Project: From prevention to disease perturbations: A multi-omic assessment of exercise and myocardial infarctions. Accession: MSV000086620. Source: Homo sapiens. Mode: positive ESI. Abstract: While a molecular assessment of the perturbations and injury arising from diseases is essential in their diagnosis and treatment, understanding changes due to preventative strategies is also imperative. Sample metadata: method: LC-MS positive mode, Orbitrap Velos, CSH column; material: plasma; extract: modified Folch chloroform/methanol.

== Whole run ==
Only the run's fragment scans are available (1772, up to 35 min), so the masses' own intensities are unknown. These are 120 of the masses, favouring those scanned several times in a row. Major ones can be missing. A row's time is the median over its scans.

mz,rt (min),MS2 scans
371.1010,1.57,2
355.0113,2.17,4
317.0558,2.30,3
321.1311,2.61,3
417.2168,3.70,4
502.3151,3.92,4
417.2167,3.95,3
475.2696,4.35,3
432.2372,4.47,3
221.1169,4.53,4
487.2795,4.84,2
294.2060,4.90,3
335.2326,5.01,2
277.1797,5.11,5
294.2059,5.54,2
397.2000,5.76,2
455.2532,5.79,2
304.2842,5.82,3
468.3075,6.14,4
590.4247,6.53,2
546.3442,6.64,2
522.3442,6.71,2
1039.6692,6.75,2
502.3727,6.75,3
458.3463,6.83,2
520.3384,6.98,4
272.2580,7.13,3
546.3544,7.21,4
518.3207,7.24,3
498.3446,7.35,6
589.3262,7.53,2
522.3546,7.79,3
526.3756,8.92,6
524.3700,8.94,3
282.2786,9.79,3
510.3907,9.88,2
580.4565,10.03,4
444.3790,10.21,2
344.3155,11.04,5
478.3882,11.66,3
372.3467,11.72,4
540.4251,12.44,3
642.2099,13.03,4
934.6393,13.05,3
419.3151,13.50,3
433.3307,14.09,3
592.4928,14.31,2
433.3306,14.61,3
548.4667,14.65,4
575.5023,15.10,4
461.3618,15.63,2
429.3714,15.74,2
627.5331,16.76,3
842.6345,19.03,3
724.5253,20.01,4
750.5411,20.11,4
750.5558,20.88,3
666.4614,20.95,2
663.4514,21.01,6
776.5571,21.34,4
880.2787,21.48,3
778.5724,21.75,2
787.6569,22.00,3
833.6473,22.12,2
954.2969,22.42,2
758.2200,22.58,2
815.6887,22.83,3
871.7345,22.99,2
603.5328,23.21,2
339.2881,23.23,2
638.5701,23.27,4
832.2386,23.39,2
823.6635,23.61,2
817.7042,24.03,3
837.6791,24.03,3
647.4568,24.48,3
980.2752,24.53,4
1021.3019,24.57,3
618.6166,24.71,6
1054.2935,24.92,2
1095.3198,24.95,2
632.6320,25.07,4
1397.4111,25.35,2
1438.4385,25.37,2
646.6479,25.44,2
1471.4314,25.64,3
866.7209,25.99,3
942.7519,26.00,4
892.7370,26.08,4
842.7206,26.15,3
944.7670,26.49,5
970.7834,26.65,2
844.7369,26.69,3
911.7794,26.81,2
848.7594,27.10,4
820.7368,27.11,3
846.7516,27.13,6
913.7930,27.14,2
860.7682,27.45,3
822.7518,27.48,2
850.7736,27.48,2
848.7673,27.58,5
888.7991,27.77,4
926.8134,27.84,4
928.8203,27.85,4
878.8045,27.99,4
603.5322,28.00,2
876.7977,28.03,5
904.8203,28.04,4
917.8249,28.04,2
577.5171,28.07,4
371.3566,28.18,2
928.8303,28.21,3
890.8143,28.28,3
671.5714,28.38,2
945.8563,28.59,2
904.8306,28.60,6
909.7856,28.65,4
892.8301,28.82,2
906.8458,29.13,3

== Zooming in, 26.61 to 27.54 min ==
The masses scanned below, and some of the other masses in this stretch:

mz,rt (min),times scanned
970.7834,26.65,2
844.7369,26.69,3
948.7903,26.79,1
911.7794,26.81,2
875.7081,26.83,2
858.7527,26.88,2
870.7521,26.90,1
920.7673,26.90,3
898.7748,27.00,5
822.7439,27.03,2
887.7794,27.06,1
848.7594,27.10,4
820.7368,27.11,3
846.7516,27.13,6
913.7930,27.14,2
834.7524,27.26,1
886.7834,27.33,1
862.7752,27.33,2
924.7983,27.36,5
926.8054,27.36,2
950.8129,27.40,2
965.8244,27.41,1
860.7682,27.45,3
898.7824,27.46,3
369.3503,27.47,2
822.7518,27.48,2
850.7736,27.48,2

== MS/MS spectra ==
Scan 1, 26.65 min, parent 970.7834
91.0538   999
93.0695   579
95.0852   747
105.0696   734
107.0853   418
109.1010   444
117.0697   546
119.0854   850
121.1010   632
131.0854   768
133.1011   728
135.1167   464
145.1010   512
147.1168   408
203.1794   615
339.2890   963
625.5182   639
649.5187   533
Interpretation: Level 3: TG 60:11 | C63H100O6 | [M+NH4]+.
Assigned peaks:
91.0538 C7H7+
93.0695 C7H9+
95.0852 C7H11+
105.0696 C8H9+
107.0853 C8H11+
109.1010 C8H13+
117.0697 C9H9+
119.0854 C9H11+
121.1010 C9H13+
131.0854 C10H11+
133.1011 C10H13+
135.1167 C10H15+
145.1010 C11H13+
147.1168 C11H15+
203.1794 C15H23+
339.2890 C21H39O3+
625.5182 C41H69O4+
649.5187 C43H69O4+

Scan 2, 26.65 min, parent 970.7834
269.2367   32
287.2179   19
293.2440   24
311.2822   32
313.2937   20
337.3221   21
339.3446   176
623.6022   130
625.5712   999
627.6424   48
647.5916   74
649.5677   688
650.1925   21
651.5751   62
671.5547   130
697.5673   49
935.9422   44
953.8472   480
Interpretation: Best ion formula, uncertain: C63H104NO6+.
Assigned peaks:
625.5712 C46H73+
627.6424 C44H83O+
649.5677 C48H73+

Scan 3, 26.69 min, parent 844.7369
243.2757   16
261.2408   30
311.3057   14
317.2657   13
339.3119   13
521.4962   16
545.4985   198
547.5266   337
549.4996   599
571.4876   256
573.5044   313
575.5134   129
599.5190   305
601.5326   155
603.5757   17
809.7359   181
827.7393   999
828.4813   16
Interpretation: Composition C53H98NO6+; not identified further. A better scan would help confirm this.

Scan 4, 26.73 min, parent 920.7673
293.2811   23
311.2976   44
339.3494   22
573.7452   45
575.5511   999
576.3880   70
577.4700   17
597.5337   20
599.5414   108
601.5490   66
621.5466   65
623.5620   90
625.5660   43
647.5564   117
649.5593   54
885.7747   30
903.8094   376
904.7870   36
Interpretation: Composition C59H102NO6+; not identified further. A better scan would help confirm this.

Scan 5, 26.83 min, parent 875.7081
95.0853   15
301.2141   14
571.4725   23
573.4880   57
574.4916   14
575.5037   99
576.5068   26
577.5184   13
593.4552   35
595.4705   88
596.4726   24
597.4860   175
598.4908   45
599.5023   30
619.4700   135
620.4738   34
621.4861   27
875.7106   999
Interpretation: C55H96NaO6+; most likely C55H96O6 as [M+Na]+. No structure assigned. Confidence 0.98.
Assigned peaks:
95.0853 C7H11+
301.2141 C18H30NaO2+
571.4725 C37H63O4+
573.4880 C37H65O4+
575.5037 C37H67O4+
619.4700 C39H64NaO4+
875.7106 precursor

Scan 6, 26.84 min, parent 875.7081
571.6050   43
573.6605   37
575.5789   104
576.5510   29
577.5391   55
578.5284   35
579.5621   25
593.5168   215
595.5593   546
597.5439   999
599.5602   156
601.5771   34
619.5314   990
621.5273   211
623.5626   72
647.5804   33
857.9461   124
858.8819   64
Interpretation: C55H96NaO6+; most likely C55H96O6 as [M+Na]+. No structure assigned. A better scan would help confirm this. Confidence 0.91.
Assigned peaks:
597.5439 C37H73O5+
599.5602 C37H75O5+
619.5314 C39H71O5+
623.5626 C39H75O5+

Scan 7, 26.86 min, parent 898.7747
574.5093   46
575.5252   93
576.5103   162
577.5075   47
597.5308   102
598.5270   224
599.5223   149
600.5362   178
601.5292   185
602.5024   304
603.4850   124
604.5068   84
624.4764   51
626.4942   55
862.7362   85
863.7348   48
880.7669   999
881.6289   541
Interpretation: Best ion formula, uncertain: C57H102NO6+. The selected precursor is its M+2 isotope peak.

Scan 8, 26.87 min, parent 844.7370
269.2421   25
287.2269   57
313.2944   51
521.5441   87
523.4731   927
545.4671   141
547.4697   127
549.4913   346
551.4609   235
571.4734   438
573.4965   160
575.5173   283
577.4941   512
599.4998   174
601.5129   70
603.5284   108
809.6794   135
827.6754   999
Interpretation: Level 3: TG 50:4 | C53H94O6 | [M+NH4]+. Sum composition; the individual chains are not resolved.
Assigned peaks:
523.4731 C33H63O4+
547.4697 C35H63O4+
571.4734 C37H63O4+

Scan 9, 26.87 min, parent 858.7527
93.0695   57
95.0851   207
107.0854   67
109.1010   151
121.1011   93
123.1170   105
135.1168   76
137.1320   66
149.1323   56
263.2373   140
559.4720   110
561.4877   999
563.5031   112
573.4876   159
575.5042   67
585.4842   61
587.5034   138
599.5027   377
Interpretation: Lipid: TG 51:4 (C54H96O6, [M+NH4]+).
Assigned peaks:
93.0695 C7H9+
95.0851 C7H11+
107.0854 C8H11+
109.1010 C8H13+
121.1011 C9H13+
123.1170 C9H15+
135.1168 C10H15+
137.1320 C10H17+
149.1323 C11H17+
263.2373 C18H31O+
559.4720 C36H63O4+
561.4877 C36H65O4+
563.5031 C36H67O4+
573.4876 C37H65O4+
575.5042 C37H67O4+
587.5034 C38H67O4+
599.5027 C39H67O4+

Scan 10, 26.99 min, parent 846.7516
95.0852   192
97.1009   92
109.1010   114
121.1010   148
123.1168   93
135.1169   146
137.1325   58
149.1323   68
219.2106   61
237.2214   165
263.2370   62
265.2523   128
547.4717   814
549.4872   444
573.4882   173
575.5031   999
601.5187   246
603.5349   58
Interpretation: Level 3: TG 50:3 | C53H96O6 | [M+NH4]+.
Assigned peaks:
95.0852 C7H11+
97.1009 C7H13+
109.1010 C8H13+
121.1010 C9H13+
123.1168 C9H15+
135.1169 C10H15+
137.1325 C10H17+
149.1323 C11H17+
219.2106 C16H27+
237.2214 C16H29O+
263.2370 C18H31O+
265.2523 C18H33O+
547.4717 C35H63O4+
549.4872 C35H65O4+
573.4882 C37H65O4+
575.5031 C37H67O4+
601.5187 C39H69O4+
603.5349 C39H71O4+

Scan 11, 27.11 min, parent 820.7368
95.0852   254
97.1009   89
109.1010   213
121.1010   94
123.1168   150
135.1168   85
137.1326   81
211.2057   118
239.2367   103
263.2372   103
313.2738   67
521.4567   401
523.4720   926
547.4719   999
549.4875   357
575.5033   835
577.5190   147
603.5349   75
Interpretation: [M+NH4]+ of TG 48:2, C51H94O6 (rule-based lipid annotation).
Assigned peaks:
95.0852 C7H11+
97.1009 C7H13+
109.1010 C8H13+
121.1010 C9H13+
123.1168 C9H15+
135.1168 C10H15+
137.1326 C10H17+
211.2057 C14H27O+
239.2367 C16H31O+
263.2372 C18H31O+
313.2738 C19H37O3+
521.4567 C33H61O4+
523.4720 C33H63O4+
547.4719 C35H63O4+
549.4875 C35H65O4+
575.5033 C37H67O4+
577.5190 C37H69O4+
603.5349 C39H71O4+

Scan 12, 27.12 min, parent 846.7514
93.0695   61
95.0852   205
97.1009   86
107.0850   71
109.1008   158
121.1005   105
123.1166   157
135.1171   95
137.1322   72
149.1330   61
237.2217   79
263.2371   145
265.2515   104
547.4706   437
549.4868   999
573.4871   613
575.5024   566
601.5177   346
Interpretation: [M+NH4]+ of TG 50:3, C53H96O6 (rule-based lipid annotation).
Assigned peaks:
93.0695 C7H9+
95.0852 C7H11+
97.1009 C7H13+
107.0850 C8H11+
109.1008 C8H13+
121.1005 C9H13+
123.1166 C9H15+
135.1171 C10H15+
137.1322 C10H17+
149.1330 C11H17+
237.2217 C16H29O+
263.2371 C18H31O+
265.2515 C18H33O+
547.4706 C35H63O4+
549.4868 C35H65O4+
573.4871 C37H65O4+
575.5024 C37H67O4+
601.5177 C39H69O4+

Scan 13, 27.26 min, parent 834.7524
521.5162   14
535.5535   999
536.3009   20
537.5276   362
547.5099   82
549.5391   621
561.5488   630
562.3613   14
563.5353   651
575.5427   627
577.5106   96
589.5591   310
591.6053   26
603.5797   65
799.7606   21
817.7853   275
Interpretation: Best ion formula, uncertain: C52H100NO6+.

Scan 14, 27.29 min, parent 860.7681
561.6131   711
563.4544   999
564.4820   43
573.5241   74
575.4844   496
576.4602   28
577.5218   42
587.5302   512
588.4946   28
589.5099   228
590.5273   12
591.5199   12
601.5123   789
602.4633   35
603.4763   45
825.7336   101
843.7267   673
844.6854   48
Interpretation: Best ion formula, uncertain: C54H102NO6+.

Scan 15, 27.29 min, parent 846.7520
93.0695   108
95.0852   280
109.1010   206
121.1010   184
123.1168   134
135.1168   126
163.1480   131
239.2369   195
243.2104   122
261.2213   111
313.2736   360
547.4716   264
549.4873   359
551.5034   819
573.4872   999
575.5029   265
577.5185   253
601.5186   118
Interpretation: triacylglycerol; TG 50:3; C53H96O6; [M+NH4]+.
Assigned peaks:
93.0695 C7H9+
95.0852 C7H11+
109.1010 C8H13+
121.1010 C9H13+
123.1168 C9H15+
135.1168 C10H15+
163.1480 C12H19+
239.2369 C16H31O+
243.2104 C18H27+
261.2213 C18H29O+
313.2736 C19H37O3+
547.4716 C35H63O4+
549.4873 C35H65O4+
551.5034 C35H67O4+
573.4872 C37H65O4+
575.5029 C37H67O4+
577.5185 C37H69O4+
601.5186 C39H69O4+

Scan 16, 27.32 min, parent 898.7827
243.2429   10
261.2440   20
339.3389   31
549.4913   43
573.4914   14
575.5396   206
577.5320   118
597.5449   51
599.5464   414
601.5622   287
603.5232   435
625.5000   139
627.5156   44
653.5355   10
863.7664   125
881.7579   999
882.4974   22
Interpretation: Composition C57H104NO6+; not identified further. Confidence 1.00.
Assigned peaks:
575.5396 C38H71O3+
577.5320 C41H69O+
597.5449 C37H73O5+
603.5232 C38H69NO4+•
881.7579 C57H101O6+ (loss of NH3)

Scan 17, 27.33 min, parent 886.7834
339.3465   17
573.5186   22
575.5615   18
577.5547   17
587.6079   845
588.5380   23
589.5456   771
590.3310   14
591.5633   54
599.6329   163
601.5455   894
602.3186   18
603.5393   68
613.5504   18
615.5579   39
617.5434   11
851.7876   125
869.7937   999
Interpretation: Composition C56H104NO6+; not identified further. A better scan would help confirm this.

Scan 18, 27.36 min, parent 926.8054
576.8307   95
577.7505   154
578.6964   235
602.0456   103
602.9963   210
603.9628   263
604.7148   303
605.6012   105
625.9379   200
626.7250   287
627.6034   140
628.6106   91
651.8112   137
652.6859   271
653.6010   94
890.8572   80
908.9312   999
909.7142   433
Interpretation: Best ion formula, uncertain: C59H106NO6+. The selected precursor is its M+2 isotope peak.

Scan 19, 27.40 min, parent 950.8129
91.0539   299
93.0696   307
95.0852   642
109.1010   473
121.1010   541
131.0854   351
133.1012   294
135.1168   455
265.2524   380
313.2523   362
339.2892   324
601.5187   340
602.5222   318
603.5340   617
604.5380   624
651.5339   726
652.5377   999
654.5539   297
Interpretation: Lipid: TG 58:7 (C61H104O6, [M+NH4]+). Sum composition; the individual chains are not resolved.
Assigned peaks:
91.0539 C7H7+
93.0696 C7H9+
95.0852 C7H11+
109.1010 C8H13+
121.1010 C9H13+
131.0854 C10H11+
133.1012 C10H13+
135.1168 C10H15+
265.2524 C18H33O+
313.2523 C22H33O+
339.2892 C21H39O3+
601.5187 C39H69O4+
603.5340 C39H71O4+
651.5339 C43H71O4+

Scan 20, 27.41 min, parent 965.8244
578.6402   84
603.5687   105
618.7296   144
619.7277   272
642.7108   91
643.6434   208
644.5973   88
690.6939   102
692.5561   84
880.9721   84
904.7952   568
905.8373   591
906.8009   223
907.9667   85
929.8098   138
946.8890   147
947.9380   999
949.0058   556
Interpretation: Best ion formula, uncertain: C61H109N2O6+. Another ion of the same compound would help confirm this.

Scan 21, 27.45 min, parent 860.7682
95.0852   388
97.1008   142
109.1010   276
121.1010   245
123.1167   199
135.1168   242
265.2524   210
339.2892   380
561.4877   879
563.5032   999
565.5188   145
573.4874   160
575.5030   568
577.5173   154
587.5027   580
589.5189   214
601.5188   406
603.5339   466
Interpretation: [M+NH4]+ of TG 51:3, C54H98O6 (rule-based lipid annotation).
Assigned peaks:
95.0852 C7H11+
97.1008 C7H13+
109.1010 C8H13+
121.1010 C9H13+
123.1167 C9H15+
135.1168 C10H15+
265.2524 C18H33O+
339.2892 C21H39O3+
561.4877 C36H65O4+
563.5032 C36H67O4+
565.5188 C36H69O4+
573.4874 C37H65O4+
575.5030 C37H67O4+
577.5173 C37H69O4+
587.5027 C38H67O4+
589.5189 C38H69O4+
601.5188 C39H69O4+
603.5339 C39H71O4+

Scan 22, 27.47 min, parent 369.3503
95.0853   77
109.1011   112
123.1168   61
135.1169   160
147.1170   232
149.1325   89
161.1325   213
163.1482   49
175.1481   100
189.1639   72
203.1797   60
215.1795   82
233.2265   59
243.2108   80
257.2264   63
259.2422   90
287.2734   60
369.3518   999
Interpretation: Composition C27H45+; not identified further. Confidence 1.00.
Assigned peaks:
95.0853 C7H11+
109.1011 C8H13+
123.1168 C9H15+
135.1169 C10H15+
147.1170 C11H15+
149.1325 C11H17+
161.1325 C12H17+
163.1482 C12H19+
175.1481 C13H19+ (loss of C14H26)
189.1639 C14H21+ (loss of C13H24)
203.1797 C15H23+ (loss of C12H22)
215.1795 C16H23+ (loss of C11H22)
233.2265 C17H29+ (loss of C10H16)
243.2108 C18H27+ (loss of C9H18)
257.2264 C19H29+ (loss of C8H16)
259.2422 C19H31+ (loss of C8H14)
287.2734 C21H35+ (loss of C6H10)
369.3518 precursor

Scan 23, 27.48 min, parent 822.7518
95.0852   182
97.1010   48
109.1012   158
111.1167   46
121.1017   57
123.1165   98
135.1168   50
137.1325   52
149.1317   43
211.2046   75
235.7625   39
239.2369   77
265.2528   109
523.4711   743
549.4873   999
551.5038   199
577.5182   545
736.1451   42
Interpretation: triacylglycerol; TG 48:1; C51H96O6; [M+NH4]+.
Assigned peaks:
95.0852 C7H11+
97.1010 C7H13+
109.1012 C8H13+
111.1167 C8H15+
121.1017 C9H13+
123.1165 C9H15+
135.1168 C10H15+
137.1325 C10H17+
149.1317 C11H17+
211.2046 C14H27O+
239.2369 C16H31O+
265.2528 C18H33O+
523.4711 C33H63O4+
549.4873 C35H65O4+
551.5038 C35H67O4+
577.5182 C37H69O4+

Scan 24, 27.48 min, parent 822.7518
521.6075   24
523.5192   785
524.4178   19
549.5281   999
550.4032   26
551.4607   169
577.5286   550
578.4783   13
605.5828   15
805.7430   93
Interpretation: Best ion formula, uncertain: C51H100NO6+. A better scan would help confirm this.

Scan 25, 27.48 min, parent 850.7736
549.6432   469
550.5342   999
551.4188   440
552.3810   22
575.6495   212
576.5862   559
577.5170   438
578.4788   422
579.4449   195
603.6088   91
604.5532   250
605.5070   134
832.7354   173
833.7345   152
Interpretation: Best ion formula, uncertain: C53H102NO6+. The selected precursor is its M+2 isotope peak.

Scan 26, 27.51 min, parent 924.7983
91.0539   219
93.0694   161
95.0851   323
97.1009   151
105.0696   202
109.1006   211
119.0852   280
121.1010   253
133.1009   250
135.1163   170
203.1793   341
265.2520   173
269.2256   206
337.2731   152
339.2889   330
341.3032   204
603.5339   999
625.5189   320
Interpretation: Level 3: TG 56:6 | C59H102O6 | [M+NH4]+.
Assigned peaks:
91.0539 C7H7+
93.0694 C7H9+
95.0851 C7H11+
97.1009 C7H13+
105.0696 C8H9+
109.1006 C8H13+
119.0852 C9H11+
121.1010 C9H13+
133.1009 C10H13+
135.1163 C10H15+
203.1793 C15H23+
265.2520 C18H33O+
269.2256 C20H29+
337.2731 C21H37O3+
339.2889 C21H39O3+
341.3032 C21H41O3+
603.5339 C39H71O4+
625.5189 C41H69O4+

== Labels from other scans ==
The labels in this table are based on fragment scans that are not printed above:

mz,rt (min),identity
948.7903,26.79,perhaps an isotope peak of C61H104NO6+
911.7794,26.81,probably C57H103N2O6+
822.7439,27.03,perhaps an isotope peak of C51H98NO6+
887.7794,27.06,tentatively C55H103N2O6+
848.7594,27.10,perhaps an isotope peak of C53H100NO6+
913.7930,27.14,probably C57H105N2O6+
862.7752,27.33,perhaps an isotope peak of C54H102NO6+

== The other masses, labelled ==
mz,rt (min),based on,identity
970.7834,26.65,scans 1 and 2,"TG 60:11, C63H100O6 [M+NH4]+"
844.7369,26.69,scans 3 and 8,"TG 50:4, C53H94O6 [M+NH4]+"
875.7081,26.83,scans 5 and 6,probably C55H96O6 [M+Na]+
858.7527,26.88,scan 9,"TG 51:4, C54H96O6 [M+NH4]+"
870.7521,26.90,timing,probably [M+NH4]+ of the molecule that gives 875.7081 (C55H96O6)
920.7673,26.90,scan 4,probably C59H102NO6+
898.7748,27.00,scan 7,perhaps an isotope peak of C57H102NO6+
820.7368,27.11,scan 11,"TG 48:2, C51H94O6 [M+NH4]+"
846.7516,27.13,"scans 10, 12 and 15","TG 50:3, C53H96O6 [M+NH4]+"
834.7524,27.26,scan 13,tentatively C52H100NO6+
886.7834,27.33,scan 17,probably C56H104NO6+
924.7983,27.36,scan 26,"TG 56:6, C59H102O6 [M+NH4]+"
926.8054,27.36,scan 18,perhaps an isotope peak of C59H106NO6+
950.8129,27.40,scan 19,"TG 58:7, C61H104O6 [M+NH4]+"
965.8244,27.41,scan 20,tentatively C61H109N2O6+
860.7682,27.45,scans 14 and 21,"TG 51:3, C54H98O6 [M+NH4]+"
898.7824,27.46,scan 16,C57H104NO6+
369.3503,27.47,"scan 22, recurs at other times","C27H45+ (perhaps background, or a peak's tail)"
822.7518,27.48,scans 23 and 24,"TG 48:1, C51H96O6 [M+NH4]+"
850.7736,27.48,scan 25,perhaps an isotope peak of C53H102NO6+

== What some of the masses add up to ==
- At 26.83 min, 2 masses probably come from one molecule, C55H96O6: 875.7081 [M+Na]+ and 870.7521 [M+NH4]+.